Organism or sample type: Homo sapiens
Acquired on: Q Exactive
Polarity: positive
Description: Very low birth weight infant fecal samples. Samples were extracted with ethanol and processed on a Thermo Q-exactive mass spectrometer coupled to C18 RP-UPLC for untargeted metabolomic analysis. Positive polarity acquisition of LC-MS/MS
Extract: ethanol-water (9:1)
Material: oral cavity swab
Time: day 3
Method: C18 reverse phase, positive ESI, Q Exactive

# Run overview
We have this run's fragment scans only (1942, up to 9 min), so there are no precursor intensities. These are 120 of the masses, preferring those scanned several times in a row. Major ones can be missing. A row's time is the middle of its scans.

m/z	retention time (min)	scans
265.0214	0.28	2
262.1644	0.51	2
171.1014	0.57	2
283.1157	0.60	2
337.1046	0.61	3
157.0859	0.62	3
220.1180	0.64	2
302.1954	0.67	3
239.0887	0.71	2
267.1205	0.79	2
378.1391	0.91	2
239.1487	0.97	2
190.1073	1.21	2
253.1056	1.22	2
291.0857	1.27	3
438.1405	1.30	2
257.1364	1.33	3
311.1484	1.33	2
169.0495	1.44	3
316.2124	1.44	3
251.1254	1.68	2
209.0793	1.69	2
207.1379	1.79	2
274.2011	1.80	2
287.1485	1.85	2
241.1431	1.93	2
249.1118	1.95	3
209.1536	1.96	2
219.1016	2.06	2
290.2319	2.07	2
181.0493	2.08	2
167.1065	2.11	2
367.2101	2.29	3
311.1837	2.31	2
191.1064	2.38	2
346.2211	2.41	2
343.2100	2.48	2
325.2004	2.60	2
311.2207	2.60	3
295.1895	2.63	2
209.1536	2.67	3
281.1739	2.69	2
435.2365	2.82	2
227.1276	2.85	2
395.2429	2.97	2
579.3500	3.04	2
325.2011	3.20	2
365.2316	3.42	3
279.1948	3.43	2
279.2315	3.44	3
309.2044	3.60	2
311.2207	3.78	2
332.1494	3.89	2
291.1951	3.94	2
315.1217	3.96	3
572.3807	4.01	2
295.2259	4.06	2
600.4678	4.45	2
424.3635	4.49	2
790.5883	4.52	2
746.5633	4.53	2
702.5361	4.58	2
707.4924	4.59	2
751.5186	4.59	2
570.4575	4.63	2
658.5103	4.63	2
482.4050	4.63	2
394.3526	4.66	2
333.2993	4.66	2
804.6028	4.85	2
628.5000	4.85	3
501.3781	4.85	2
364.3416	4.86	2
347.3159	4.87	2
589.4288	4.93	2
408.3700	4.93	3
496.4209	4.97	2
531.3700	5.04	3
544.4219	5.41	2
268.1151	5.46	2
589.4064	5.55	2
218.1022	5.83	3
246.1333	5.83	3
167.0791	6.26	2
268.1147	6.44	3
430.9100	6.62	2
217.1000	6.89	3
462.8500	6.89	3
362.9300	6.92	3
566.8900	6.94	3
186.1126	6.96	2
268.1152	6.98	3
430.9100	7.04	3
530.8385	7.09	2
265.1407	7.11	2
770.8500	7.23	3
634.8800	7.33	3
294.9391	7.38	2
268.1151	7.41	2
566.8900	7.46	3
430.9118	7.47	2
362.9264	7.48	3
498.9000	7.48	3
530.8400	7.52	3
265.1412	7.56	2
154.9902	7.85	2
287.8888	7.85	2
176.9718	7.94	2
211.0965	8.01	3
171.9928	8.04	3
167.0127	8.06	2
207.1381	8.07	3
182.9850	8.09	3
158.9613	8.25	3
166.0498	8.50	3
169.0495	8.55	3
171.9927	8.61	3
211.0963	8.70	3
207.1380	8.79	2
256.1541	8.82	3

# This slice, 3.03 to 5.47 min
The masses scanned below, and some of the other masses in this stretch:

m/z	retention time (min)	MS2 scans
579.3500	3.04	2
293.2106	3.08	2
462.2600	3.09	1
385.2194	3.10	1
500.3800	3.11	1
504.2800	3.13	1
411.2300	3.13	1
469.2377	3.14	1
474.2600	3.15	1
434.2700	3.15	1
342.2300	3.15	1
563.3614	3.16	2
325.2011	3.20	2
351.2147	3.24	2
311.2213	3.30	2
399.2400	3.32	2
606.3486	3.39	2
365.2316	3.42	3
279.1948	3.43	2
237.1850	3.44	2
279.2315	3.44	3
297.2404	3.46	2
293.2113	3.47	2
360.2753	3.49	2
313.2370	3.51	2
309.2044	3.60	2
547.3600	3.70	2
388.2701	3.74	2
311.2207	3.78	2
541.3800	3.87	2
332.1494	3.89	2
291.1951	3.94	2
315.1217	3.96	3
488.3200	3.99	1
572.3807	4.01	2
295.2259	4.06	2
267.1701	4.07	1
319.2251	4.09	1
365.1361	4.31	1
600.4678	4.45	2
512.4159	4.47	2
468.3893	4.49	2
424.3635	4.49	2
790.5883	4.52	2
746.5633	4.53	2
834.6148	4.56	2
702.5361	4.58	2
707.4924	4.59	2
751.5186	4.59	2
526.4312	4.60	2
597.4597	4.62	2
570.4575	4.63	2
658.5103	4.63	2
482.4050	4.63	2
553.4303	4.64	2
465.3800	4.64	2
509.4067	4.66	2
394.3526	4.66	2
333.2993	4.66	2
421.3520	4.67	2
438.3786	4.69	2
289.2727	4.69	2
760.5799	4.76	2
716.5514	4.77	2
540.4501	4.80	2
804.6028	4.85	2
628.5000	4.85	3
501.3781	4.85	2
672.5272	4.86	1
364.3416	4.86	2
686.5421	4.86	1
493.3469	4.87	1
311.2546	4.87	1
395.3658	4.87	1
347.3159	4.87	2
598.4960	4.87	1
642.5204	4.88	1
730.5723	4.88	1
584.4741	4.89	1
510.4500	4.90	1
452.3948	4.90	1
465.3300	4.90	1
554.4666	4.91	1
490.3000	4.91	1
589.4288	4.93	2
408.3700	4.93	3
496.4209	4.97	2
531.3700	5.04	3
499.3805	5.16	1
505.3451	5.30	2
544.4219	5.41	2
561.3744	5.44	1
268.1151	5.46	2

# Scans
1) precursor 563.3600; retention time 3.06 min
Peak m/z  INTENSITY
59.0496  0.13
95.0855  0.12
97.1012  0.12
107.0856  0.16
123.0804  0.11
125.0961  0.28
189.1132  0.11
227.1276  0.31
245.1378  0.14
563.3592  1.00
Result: Formula candidates: C32H51O8+ 0.16. Small ions: 107.0856 C8H11+, 97.1012 C7H13+, 95.0855 C7H11+, 59.0496 C3H7O+.

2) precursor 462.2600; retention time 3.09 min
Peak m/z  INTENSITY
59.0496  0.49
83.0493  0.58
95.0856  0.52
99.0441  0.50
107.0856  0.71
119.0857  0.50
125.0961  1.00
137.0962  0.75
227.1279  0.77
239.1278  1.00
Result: Formula candidates: C24H36N3O6+ 0.34. Small ions: 137.0962 C9H13O+, 119.0857 C9H11+, 107.0856 C8H11+, 99.0441 C5H7O2+, 95.0856 C7H11+, 83.0493 C5H7O+, 59.0496 C3H7O+.

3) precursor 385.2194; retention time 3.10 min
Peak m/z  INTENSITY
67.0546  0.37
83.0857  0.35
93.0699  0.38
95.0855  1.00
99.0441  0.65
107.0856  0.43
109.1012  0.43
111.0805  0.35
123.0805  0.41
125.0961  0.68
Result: Ion formula probably C20H33O7+. This ion alone may not settle the call. (p = 0.89).
Assigned peaks:
- m/z 111.0805 C7H11O+
- m/z 109.1012 C8H13+
- m/z 107.0856 C8H11+
- m/z 99.0441 C5H7O2+
- m/z 95.0855 C7H11+
- m/z 93.0699 C7H9+
- m/z 83.0857 C6H11+
- m/z 67.0546 C5H7+

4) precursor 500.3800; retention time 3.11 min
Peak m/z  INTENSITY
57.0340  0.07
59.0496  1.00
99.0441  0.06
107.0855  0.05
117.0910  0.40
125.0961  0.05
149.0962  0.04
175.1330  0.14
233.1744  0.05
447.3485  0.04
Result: Tentatively PPG (8), CC(O)COC(C)COC(C)COC(C)COC(C)COC(C)COC(C)COC(C)CO (C24H50O9, [M+NH4]+). (p = 0.68). Class: Organooxygen compounds.
Assigned peaks:
- m/z 233.1744 C12H25O4+
- m/z 175.1330 C9H19O3+
- m/z 117.0910 C6H13O2+
- m/z 107.0855 C8H11+
- m/z 99.0441 C5H7O2+
- m/z 59.0496 C3H7O+
- m/z 57.0340 C3H5O+
Structure candidates for C24H50O9 [M+NH4]+, most likely first:
- 68% PPG (8), CC(O)COC(C)COC(C)COC(C)COC(C)COC(C)COC(C)COC(C)CO
- 6% CC(O)COC(C)COC(C)COC(C)COCC(C)OCC(C)OCC(C)OCC(C)O
- 26% none of these

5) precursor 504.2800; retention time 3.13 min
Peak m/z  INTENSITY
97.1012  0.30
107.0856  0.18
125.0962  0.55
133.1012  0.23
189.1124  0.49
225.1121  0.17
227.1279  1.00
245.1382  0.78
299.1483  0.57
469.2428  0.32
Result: Formula candidates: C24H42NO10+ 0.82. The first would be C24H38O10 as [M+NH4]+. Under C24H42NO10+: fragment formulas: 469.2428 C24H37O9+, 299.1483 C15H23O6+, 245.1382 C12H21O5+, 227.1279 C12H19O4+, 225.1121 C12H17O4+, 189.1124 C9H17O4+, 133.1012 C10H13+, 107.0856 C8H11+, 97.1012 C7H13+. Losses from the precursor: H2O + NH3 to 469.2428.

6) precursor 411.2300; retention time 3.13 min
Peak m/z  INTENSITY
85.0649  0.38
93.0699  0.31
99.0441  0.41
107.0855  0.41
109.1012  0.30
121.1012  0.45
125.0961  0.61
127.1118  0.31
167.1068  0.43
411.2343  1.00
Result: Formula candidates: C21H35N2O4S+ 0.14; C29H31O2+ 0.09. Small ions: 127.1118 C8H15O+, 109.1012 C8H13+, 107.0855 C8H11+, 99.0441 C5H7O2+, 93.0699 C7H9+, 85.0649 C5H9O+.

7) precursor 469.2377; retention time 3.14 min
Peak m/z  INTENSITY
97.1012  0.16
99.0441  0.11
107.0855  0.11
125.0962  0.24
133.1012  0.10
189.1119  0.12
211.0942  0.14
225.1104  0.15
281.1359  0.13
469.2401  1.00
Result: Ion formula probably C22H38NaO9+. (p = 0.65).
Assigned peaks:
- m/z 469.2401 precursor
- m/z 281.1359 C13H22NaO5+ loss of C9H16O4
- m/z 225.1104 C10H18NaO4+
- m/z 211.0942 C9H16NaO4+
- m/z 189.1119 C9H17O4+
- m/z 133.1012 C10H13+
- m/z 107.0855 C8H11+
- m/z 99.0441 C5H7O2+
- m/z 97.1012 C7H13+

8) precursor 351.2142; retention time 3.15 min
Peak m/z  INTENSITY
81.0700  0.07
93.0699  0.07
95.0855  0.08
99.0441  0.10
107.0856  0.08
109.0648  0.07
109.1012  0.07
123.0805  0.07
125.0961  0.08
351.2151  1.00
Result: Likely formula C20H30O5 ([M+H]+, ion C20H31O5+). (p = 0.78).
Assigned peaks:
- m/z 351.2151 precursor
- m/z 109.1012 C8H13+
- m/z 109.0648 C7H9O+
- m/z 107.0856 C8H11+
- m/z 99.0441 C5H7O2+
- m/z 95.0855 C7H11+
- m/z 93.0699 C7H9+
- m/z 81.0700 C6H9+

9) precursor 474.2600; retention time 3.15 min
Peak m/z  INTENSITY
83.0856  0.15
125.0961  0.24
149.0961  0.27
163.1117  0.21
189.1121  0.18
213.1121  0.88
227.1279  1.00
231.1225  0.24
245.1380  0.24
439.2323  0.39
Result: Small ions: 149.0961 C10H13O+, 83.0856 C6H11+.

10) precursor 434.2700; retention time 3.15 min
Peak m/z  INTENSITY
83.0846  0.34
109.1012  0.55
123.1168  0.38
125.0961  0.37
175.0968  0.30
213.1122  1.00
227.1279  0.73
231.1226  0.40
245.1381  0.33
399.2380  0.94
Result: Small ions: 123.1168 C9H15+, 109.1012 C8H13+.

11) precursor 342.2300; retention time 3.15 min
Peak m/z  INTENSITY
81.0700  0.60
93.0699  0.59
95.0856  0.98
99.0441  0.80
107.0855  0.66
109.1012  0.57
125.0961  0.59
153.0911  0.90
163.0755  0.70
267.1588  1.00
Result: Small ions: 109.1012 C8H13+, 107.0855 C8H11+, 99.0441 C5H7O2+, 95.0856 C7H11+, 93.0699 C7H9+, 81.0700 C6H9+.

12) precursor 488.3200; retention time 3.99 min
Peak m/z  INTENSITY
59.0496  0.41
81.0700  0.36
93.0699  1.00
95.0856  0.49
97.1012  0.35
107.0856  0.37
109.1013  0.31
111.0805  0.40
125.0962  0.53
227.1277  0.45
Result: Level 4: C25H42O8 | [M+NH4]+.
Assigned peaks:
- m/z 227.1277 C12H19O4+
- m/z 111.0805 C7H11O+
- m/z 109.1013 C8H13+
- m/z 107.0856 C8H11+
- m/z 97.1012 C7H13+
- m/z 95.0856 C7H11+
- m/z 93.0699 C7H9+
- m/z 81.0700 C6H9+
- m/z 59.0496 C3H7O+

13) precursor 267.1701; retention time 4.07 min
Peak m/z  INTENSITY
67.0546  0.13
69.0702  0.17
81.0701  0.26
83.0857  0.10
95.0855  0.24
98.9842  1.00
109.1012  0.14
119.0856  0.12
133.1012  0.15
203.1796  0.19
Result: Likely formula C12H27O4P ([M+H]+, ion C12H28O4P+). (p = 0.97).
Assigned peaks:
- m/z 133.1012 C10H13+
- m/z 119.0856 C9H11+
- m/z 109.1012 C8H13+
- m/z 98.9842 H4O4P+ loss of C12H24
- m/z 95.0855 C7H11+
- m/z 83.0857 C6H11+
- m/z 81.0701 C6H9+
- m/z 69.0702 C5H9+
- m/z 67.0546 C5H7+
Structure candidates for C12H27O4P [M+H]+, most likely first:
- 6% Tributyl phosphate, CCCCOP(=O)(OCCCC)OCCCC
- 4% Triisobutyl phosphate, CC(C)COP(=O)(OCC(C)C)OCC(C)C
- 90% none of these

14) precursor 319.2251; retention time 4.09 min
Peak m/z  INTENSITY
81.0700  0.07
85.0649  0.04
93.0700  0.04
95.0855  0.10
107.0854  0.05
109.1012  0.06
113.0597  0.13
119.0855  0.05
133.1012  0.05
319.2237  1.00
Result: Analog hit: FA 18:3;O2 | [M+H-H2O]+ | delta +26.0157 | +C2H2. That gives C20H31O3+. The scaffold is a hypothesis.
Assigned peaks:
- m/z 319.2237 precursor
- m/z 133.1012 C10H13+ loss of C10H18O3
- m/z 119.0855 C9H11+
- m/z 109.1012 C8H13+
- m/z 107.0854 C8H11+
- m/z 95.0855 C7H11+
- m/z 93.0700 C7H9+
- m/z 85.0649 C5H9O+
- m/z 81.0700 C6H9+

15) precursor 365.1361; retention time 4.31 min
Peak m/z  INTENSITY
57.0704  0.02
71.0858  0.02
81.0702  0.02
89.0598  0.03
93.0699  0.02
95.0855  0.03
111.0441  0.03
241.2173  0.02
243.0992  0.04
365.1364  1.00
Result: Likely formula C20H22O5 ([M+Na]+, ion C20H22NaO5+). (p = 0.97).
Assigned peaks:
- m/z 365.1364 precursor
- m/z 243.0992 C13H16NaO3+ loss of C7H6O2
- m/z 111.0441 C6H7O2+
- m/z 95.0855 C7H11+
- m/z 93.0699 C7H9+
- m/z 81.0702 C6H9+
- m/z 71.0858 C5H11+
- m/z 57.0704 C4H9+

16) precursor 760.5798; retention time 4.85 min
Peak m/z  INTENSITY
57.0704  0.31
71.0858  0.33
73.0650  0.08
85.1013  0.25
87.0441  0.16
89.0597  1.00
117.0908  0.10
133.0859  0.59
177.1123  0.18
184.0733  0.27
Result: Tentatively CCCCCCCCCCCCCCOCCOCCOCCOCCOCCOCCOCCOCCOCCOCCOCCOCCO or a related isomer (C38H78O13, [M+NH4]+). (p = 0.52).
Assigned peaks:
- m/z 177.1123 C8H17O4+
- m/z 133.0859 C6H13O3+
- m/z 117.0908 C6H13O2+
- m/z 89.0597 C4H9O2+
- m/z 87.0441 C4H7O2+
- m/z 85.1013 C6H13+
- m/z 73.0650 C4H9O+
- m/z 71.0858 C5H11+
- m/z 57.0704 C4H9+

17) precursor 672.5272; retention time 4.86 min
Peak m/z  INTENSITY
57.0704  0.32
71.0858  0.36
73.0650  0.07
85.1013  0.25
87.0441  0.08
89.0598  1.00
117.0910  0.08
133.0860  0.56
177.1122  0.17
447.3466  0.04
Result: Tentatively CCCCCCCCCCCCCCOCCOCCOCCOCCOCCOCCOCCOCCOCCOCCO or a related isomer (C34H70O11, [M+NH4]+). (p = 0.59).
Assigned peaks:
- m/z 177.1122 C8H17O4+
- m/z 133.0860 C6H13O3+
- m/z 117.0910 C6H13O2+
- m/z 89.0598 C4H9O2+
- m/z 87.0441 C4H7O2+
- m/z 85.1013 C6H13+
- m/z 73.0650 C4H9O+
- m/z 71.0858 C5H11+
- m/z 57.0704 C4H9+

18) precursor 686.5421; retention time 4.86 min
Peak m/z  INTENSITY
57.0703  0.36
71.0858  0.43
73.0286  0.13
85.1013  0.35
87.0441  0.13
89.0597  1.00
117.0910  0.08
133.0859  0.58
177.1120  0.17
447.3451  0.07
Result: Tentatively CCCCCCCCCCCCCCCOCCOCCOCCOCCOCCOCCOCCOCCOCCOCCO or a related isomer (C35H72O11, [M+NH4]+). (p = 0.53).
Assigned peaks:
- m/z 177.1120 C8H17O4+
- m/z 133.0859 C6H13O3+
- m/z 117.0910 C6H13O2+
- m/z 89.0597 C4H9O2+
- m/z 87.0441 C4H7O2+
- m/z 85.1013 C6H13+
- m/z 73.0286 C3H5O2+
- m/z 71.0858 C5H11+
- m/z 57.0703 C4H9+
Structure candidates for C35H72O11 [M+NH4]+, most likely first:
- 40% CCCCCCCCCCCCCCCOCCOCCOCCOCCOCCOCCOCCOCCOCCOCCO
- 60% none of these

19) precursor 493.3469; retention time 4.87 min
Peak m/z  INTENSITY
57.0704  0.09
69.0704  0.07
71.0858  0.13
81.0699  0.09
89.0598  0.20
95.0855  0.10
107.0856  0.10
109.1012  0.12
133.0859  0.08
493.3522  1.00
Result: Ion formula probably C27H50NaO6+. (p = 0.59).
Assigned peaks:
- m/z 493.3522 precursor
- m/z 109.1012 C8H13+
- m/z 107.0856 C8H11+
- m/z 95.0855 C7H11+
- m/z 81.0699 C6H9+
- m/z 71.0858 C5H11+
- m/z 69.0704 C5H9+
- m/z 57.0704 C4H9+

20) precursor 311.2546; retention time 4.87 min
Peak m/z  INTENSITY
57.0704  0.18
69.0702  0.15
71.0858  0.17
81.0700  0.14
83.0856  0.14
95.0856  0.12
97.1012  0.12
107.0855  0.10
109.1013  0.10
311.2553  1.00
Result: Likely formula C17H36O3 ([M+Na]+, ion C17H36NaO3+). This ion alone may not settle the call. (p = 0.80).
Assigned peaks:
- m/z 311.2553 precursor
- m/z 109.1013 C8H13+
- m/z 107.0855 C8H11+
- m/z 97.1012 C7H13+
- m/z 95.0856 C7H11+
- m/z 83.0856 C6H11+
- m/z 81.0700 C6H9+
- m/z 71.0858 C5H11+
- m/z 69.0702 C5H9+
- m/z 57.0704 C4H9+

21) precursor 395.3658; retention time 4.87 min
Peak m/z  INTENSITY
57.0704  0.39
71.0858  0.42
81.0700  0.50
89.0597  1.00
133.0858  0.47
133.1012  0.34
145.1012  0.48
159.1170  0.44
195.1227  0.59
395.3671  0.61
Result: Ion formula probably C29H47+. (p = 0.88). Class: Steroids and steroid derivatives. A better scan would help confirm this.
Assigned peaks:
- m/z 395.3671 precursor
- m/z 159.1170 C12H15+
- m/z 145.1012 C11H13+
- m/z 133.1012 C10H13+
- m/z 81.0700 C6H9+
- m/z 71.0858 C5H11+
- m/z 57.0704 C4H9+

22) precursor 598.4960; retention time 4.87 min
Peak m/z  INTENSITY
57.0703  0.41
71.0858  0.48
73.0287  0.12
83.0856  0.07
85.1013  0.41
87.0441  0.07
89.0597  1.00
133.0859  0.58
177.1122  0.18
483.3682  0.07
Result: Small ions: 89.0597 C4H9O2+, 87.0441 C4H7O2+, 85.1013 C6H13+, 83.0856 C6H11+, 73.0287 C3H5O2+, 71.0858 C5H11+, 57.0703 C4H9+. Commonly read as 89.0597 (polyethylene glycol unit), though other structures fit.

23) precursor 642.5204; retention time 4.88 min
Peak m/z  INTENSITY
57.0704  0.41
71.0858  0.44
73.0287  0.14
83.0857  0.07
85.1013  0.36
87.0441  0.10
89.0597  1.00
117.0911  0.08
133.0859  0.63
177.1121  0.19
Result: Small ions: 133.0859 C6H13O3+, 117.0911 C6H13O2+, 89.0597 C4H9O2+, 87.0441 C4H7O2+, 85.1013 C6H13+, 83.0857 C6H11+, 73.0287 C3H5O2+, 71.0858 C5H11+, 57.0704 C4H9+. Commonly read as 133.0859 (polyethylene glycol unit), 89.0597 (polyethylene glycol unit), though other structures fit.

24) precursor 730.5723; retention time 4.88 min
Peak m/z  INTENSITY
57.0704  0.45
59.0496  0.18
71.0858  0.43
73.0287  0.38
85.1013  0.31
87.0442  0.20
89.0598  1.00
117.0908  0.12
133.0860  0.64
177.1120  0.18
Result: Tentatively CCCCCCCCCCCCCCCOCCOCCOCCOCCOCCOCCOCCOCCOCCOCCOCCO or a related isomer (C37H76O12, [M+NH4]+). (p = 0.51).
Assigned peaks:
- m/z 177.1120 C8H17O4+
- m/z 133.0860 C6H13O3+
- m/z 117.0908 C6H13O2+
- m/z 89.0598 C4H9O2+
- m/z 87.0442 C4H7O2+
- m/z 85.1013 C6H13+
- m/z 73.0287 C3H5O2+
- m/z 71.0858 C5H11+
- m/z 59.0496 C3H7O+
- m/z 57.0704 C4H9+

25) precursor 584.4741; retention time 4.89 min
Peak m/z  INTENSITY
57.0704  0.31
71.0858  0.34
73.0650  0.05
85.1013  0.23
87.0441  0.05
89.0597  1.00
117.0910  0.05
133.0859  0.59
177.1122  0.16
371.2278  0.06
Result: Tentatively CCCCCCCCCCCCCCOCCOCCOCCOCCOCCOCCOCCOCCO or a related isomer (C30H62O9, [M+NH4]+). (p = 0.51). Class: Organooxygen compounds.
Assigned peaks:
- m/z 371.2278 C16H35O9+
- m/z 177.1122 C8H17O4+
- m/z 133.0859 C6H13O3+
- m/z 117.0910 C6H13O2+
- m/z 89.0597 C4H9O2+
- m/z 87.0441 C4H7O2+
- m/z 85.1013 C6H13+
- m/z 73.0650 C4H9O+
- m/z 71.0858 C5H11+
- m/z 57.0704 C4H9+

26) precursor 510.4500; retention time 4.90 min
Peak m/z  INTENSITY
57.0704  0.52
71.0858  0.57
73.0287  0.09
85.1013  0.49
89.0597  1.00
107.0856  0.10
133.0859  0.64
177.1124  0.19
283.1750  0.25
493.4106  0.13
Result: Small ions: 133.0859 C6H13O3+, 107.0856 C8H11+, 89.0597 C4H9O2+, 85.1013 C6H13+, 73.0287 C3H5O2+, 71.0858 C5H11+, 57.0704 C4H9+. Commonly read as 133.0859 (polyethylene glycol unit), 89.0597 (polyethylene glycol unit), though other structures fit.

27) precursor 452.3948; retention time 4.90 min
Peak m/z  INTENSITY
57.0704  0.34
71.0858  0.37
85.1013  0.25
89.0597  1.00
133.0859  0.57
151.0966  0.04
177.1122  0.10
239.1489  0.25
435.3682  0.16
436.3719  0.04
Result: Tentatively CCCCCCCCCCCCCCOCCOCCOCCOCCOCCO or a related isomer (C24H50O6, [M+NH4]+). (p = 0.55).
Assigned peaks:
- m/z 435.3682 C24H51O6+ loss of NH3
- m/z 239.1489 C10H23O6+
- m/z 151.0966 C6H15O4+
- m/z 85.1013 C6H13+
- m/z 71.0858 C5H11+
- m/z 57.0704 C4H9+

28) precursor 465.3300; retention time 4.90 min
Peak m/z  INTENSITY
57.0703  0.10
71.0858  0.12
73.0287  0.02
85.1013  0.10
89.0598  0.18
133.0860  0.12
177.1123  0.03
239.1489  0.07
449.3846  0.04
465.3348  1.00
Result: Small ions: 133.0860 C6H13O3+, 89.0598 C4H9O2+, 85.1013 C6H13+, 73.0287 C3H5O2+, 71.0858 C5H11+, 57.0703 C4H9+. Commonly read as 133.0860 (polyethylene glycol unit), 89.0598 (polyethylene glycol unit), though other structures fit.

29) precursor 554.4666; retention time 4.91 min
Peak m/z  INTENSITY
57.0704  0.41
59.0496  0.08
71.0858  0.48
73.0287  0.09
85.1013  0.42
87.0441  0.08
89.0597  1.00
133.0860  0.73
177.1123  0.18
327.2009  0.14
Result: Small ions: 133.0860 C6H13O3+, 89.0597 C4H9O2+, 87.0441 C4H7O2+, 85.1013 C6H13+, 73.0287 C3H5O2+, 71.0858 C5H11+, 59.0496 C3H7O+, 57.0704 C4H9+. Commonly read as 133.0860 (polyethylene glycol unit), 89.0597 (polyethylene glycol unit), though other structures fit.

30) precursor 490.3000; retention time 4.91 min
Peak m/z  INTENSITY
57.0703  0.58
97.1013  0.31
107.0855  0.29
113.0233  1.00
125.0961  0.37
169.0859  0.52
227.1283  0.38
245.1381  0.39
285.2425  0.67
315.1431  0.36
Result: Likely formula C24H40O9 ([M+NH4]+, ion C24H44NO9+). A better scan would help confirm this. (p = 0.76).
Assigned peaks:
- m/z 315.1431 C15H23O7+ loss of C9H21NO2
- m/z 285.2425 C17H33O3+
- m/z 245.1381 C12H21O5+
- m/z 227.1283 C12H19O4+
- m/z 169.0859 C9H13O3+
- m/z 113.0233 C5H5O3+
- m/z 107.0855 C8H11+
- m/z 97.1013 C7H13+
- m/z 57.0703 C4H9+

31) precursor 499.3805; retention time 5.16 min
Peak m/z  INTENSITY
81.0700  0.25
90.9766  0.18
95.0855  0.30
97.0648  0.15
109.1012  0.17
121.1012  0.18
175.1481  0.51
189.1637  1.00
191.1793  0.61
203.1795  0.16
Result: Level 3: related to the [M+H-H2O]+ ion of Katonic acid methyl ester, COC(=O)C1(C)CCC2(C)CCC3(C)C(=CCC4C5(C)CCC(O)C(C)(C)C5CCC43C)C2C1, with +CH2O2 (+46.0055 Da). That gives C32H51O4+. The link is tentative.
Assigned peaks:
- m/z 203.1795 C15H23+
- m/z 191.1793 C14H23+
- m/z 189.1637 C14H21+
- m/z 175.1481 C13H19+
- m/z 109.1012 C8H13+
- m/z 95.0855 C7H11+
- m/z 81.0700 C6H9+

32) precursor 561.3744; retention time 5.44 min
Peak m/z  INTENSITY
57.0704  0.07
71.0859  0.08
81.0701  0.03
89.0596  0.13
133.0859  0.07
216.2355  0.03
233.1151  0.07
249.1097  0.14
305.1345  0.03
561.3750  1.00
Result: Likely formula C31H54O7 ([M+Na]+, ion C31H54NaO7+). This ion alone may not settle the call. (p = 0.91).
Assigned peaks:
- m/z 561.3750 precursor
- m/z 305.1345 C15H22NaO5+
- m/z 249.1097 C12H18NaO4+
- m/z 233.1151 C12H18NaO3+
- m/z 81.0701 C6H9+
- m/z 71.0859 C5H11+
- m/z 57.0704 C4H9+

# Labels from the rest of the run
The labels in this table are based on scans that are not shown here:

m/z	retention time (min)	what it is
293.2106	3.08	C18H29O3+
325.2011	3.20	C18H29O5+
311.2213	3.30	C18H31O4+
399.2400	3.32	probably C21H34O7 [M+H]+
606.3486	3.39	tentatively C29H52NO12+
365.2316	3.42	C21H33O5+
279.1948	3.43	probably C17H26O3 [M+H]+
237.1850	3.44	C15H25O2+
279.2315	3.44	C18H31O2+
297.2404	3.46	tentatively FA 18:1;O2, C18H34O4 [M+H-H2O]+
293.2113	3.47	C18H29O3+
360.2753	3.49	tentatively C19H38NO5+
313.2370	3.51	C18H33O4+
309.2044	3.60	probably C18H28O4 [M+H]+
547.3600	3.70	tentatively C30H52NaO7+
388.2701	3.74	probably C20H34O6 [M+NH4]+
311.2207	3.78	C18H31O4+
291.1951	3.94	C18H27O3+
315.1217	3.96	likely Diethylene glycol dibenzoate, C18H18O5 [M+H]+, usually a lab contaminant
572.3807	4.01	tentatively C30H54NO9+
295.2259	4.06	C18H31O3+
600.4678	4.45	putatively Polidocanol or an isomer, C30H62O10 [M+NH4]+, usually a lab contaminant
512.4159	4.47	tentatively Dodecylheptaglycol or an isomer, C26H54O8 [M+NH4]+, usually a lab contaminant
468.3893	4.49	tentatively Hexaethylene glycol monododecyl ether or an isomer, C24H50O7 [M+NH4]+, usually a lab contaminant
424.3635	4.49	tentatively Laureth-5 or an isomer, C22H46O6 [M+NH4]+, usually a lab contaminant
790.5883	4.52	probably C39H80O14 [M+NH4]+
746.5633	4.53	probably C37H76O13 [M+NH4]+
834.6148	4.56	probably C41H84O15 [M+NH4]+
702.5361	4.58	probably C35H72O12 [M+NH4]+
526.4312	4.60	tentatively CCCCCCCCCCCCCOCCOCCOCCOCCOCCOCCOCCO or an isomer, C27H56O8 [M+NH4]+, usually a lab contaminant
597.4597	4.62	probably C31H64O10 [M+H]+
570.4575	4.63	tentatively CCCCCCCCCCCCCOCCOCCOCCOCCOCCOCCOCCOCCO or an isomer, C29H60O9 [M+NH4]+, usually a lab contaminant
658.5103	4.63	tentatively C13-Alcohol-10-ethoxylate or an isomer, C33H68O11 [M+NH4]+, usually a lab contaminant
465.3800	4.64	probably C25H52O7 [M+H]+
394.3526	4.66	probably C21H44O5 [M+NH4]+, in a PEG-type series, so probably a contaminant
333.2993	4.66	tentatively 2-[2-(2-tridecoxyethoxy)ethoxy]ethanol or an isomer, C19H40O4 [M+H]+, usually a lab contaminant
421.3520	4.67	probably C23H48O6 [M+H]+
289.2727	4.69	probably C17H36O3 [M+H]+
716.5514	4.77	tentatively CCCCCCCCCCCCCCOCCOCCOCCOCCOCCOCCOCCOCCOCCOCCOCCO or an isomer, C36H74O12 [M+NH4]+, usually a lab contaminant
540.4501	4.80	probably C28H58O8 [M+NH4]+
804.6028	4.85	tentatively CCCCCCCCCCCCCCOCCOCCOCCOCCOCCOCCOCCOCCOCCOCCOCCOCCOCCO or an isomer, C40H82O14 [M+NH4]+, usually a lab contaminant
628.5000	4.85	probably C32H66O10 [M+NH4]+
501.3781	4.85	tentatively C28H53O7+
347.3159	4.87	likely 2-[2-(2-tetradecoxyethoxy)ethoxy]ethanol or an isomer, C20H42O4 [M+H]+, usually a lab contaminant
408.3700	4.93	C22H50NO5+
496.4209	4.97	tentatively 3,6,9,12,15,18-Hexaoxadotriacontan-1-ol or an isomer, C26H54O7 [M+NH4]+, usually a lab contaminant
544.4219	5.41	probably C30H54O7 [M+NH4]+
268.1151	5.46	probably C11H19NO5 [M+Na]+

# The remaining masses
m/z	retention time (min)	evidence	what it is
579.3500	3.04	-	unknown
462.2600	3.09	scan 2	unknown
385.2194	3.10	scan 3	tentatively C20H33O7+
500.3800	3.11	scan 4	tentatively PPG (8), C24H50O9 [M+NH4]+, usually a lab contaminant
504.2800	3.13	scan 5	unknown
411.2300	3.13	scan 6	unknown
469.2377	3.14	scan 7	tentatively C22H38NaO9+
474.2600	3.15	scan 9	unknown
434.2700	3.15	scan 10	unknown
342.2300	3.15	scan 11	unknown
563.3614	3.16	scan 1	unknown
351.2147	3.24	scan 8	probably C20H30O5 [M+H]+
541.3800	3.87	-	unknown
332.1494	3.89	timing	probably [M+NH4]+ of the molecule that gives 315.1217 (likely Diethylene glycol dibenzoate), usually a lab contaminant
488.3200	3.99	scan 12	probably C25H42O8 [M+NH4]+
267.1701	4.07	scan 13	probably C12H27O4P [M+H]+
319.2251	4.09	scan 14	C20H31O3+
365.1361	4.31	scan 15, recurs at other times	probably C20H22O5 [M+Na]+ (perhaps background, or a peak's tail)
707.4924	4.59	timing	probably [M+Na]+ of the molecule that gives 702.5361 (C35H72O12)
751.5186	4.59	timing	probably [M+Na]+ of the molecule that gives 746.5633 (C37H76O13)
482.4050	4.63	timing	probably [M+NH4]+ of the molecule that gives 465.3800 (C25H52O7)
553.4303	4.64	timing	probably [M+H]+ of the molecule that gives 570.4575 (tentatively CCCCCCCCCCCCCOCCOCCOCCOCCOCCOCCOCCOCCO or an isomer), usually a lab contaminant
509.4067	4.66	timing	probably [M+H]+ of the molecule that gives 526.4312 (tentatively CCCCCCCCCCCCCOCCOCCOCCOCCOCCOCCOCCO or an isomer), usually a lab contaminant
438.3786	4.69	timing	probably [M+NH4]+ of the molecule that gives 421.3520 (C23H48O6)
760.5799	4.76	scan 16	tentatively CCCCCCCCCCCCCCOCCOCCOCCOCCOCCOCCOCCOCCOCCOCCOCCOCCO or an isomer, C38H78O13 [M+NH4]+, usually a lab contaminant
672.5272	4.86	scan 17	tentatively CCCCCCCCCCCCCCOCCOCCOCCOCCOCCOCCOCCOCCOCCOCCO or an isomer, C34H70O11 [M+NH4]+, usually a lab contaminant
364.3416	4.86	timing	probably [M+NH4]+ of the molecule that gives 347.3159 (likely 2-[2-(2-tetradecoxyethoxy)ethoxy]ethanol or an isomer), usually a lab contaminant
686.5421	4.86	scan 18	tentatively CCCCCCCCCCCCCCCOCCOCCOCCOCCOCCOCCOCCOCCOCCOCCO or an isomer, C35H72O11 [M+NH4]+, usually a lab contaminant
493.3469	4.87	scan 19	tentatively C27H50NaO6+
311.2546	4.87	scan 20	probably C17H36O3 [M+Na]+
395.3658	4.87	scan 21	tentatively C29H47+
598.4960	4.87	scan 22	unknown
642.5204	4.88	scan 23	unknown
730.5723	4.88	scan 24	tentatively CCCCCCCCCCCCCCCOCCOCCOCCOCCOCCOCCOCCOCCOCCOCCOCCO or an isomer, C37H76O12 [M+NH4]+, usually a lab contaminant
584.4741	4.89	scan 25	tentatively CCCCCCCCCCCCCCOCCOCCOCCOCCOCCOCCOCCOCCO or an isomer, C30H62O9 [M+NH4]+, usually a lab contaminant
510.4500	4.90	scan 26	unknown
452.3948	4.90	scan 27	tentatively CCCCCCCCCCCCCCOCCOCCOCCOCCOCCO or an isomer, C24H50O6 [M+NH4]+, usually a lab contaminant
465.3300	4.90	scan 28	unknown
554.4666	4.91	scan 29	unknown
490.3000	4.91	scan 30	probably C24H40O9 [M+NH4]+
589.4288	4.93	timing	probably [M+Na]+ of the molecule that gives 584.4741 (tentatively CCCCCCCCCCCCCCOCCOCCOCCOCCOCCOCCOCCOCCO or an isomer), usually a lab contaminant
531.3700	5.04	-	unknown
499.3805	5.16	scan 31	C32H51O4+
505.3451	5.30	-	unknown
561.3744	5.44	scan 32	probably C31H54O7 [M+Na]+

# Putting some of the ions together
- At 3.96 min, 2 masses probably come from one molecule, likely Diethylene glycol dibenzoate (C18H18O5), usually a lab contaminant: 315.1217 [M+H]+ and 332.1494 [M+NH4]+.
- At 4.53 min, 2 masses probably come from one molecule, C37H76O13: 746.5633 [M+NH4]+ and 751.5186 [M+Na]+.
- At 4.58 min, 2 masses probably come from one molecule, C35H72O12: 702.5361 [M+NH4]+ and 707.4924 [M+Na]+.
- At 4.60 min, 2 masses probably come from one molecule, tentatively CCCCCCCCCCCCCOCCOCCOCCOCCOCCOCCOCCO or an isomer (C27H56O8), usually a lab contaminant: 526.4312 [M+NH4]+ and 509.4067 [M+H]+.
- At 4.63 min, 2 masses probably come from one molecule, tentatively CCCCCCCCCCCCCOCCOCCOCCOCCOCCOCCOCCOCCO or an isomer (C29H60O9), usually a lab contaminant: 570.4575 [M+NH4]+ and 553.4303 [M+H]+.
- At 4.64 min, 2 masses probably come from one molecule, C25H52O7: 465.3800 [M+H]+ and 482.4050 [M+NH4]+.
- At 4.67 min, 2 masses probably come from one molecule, C23H48O6: 421.3520 [M+H]+ and 438.3786 [M+NH4]+.
- At 4.87 min, 2 masses probably come from one molecule, likely 2-[2-(2-tetradecoxyethoxy)ethoxy]ethanol or an isomer (C20H42O4), usually a lab contaminant: 347.3159 [M+H]+ and 364.3416 [M+NH4]+.
- At 4.89 min, 2 masses probably come from one molecule, tentatively CCCCCCCCCCCCCCOCCOCCOCCOCCOCCOCCOCCOCCO or an isomer (C30H62O9), usually a lab contaminant: 584.4741 [M+NH4]+ and 589.4288 [M+Na]+.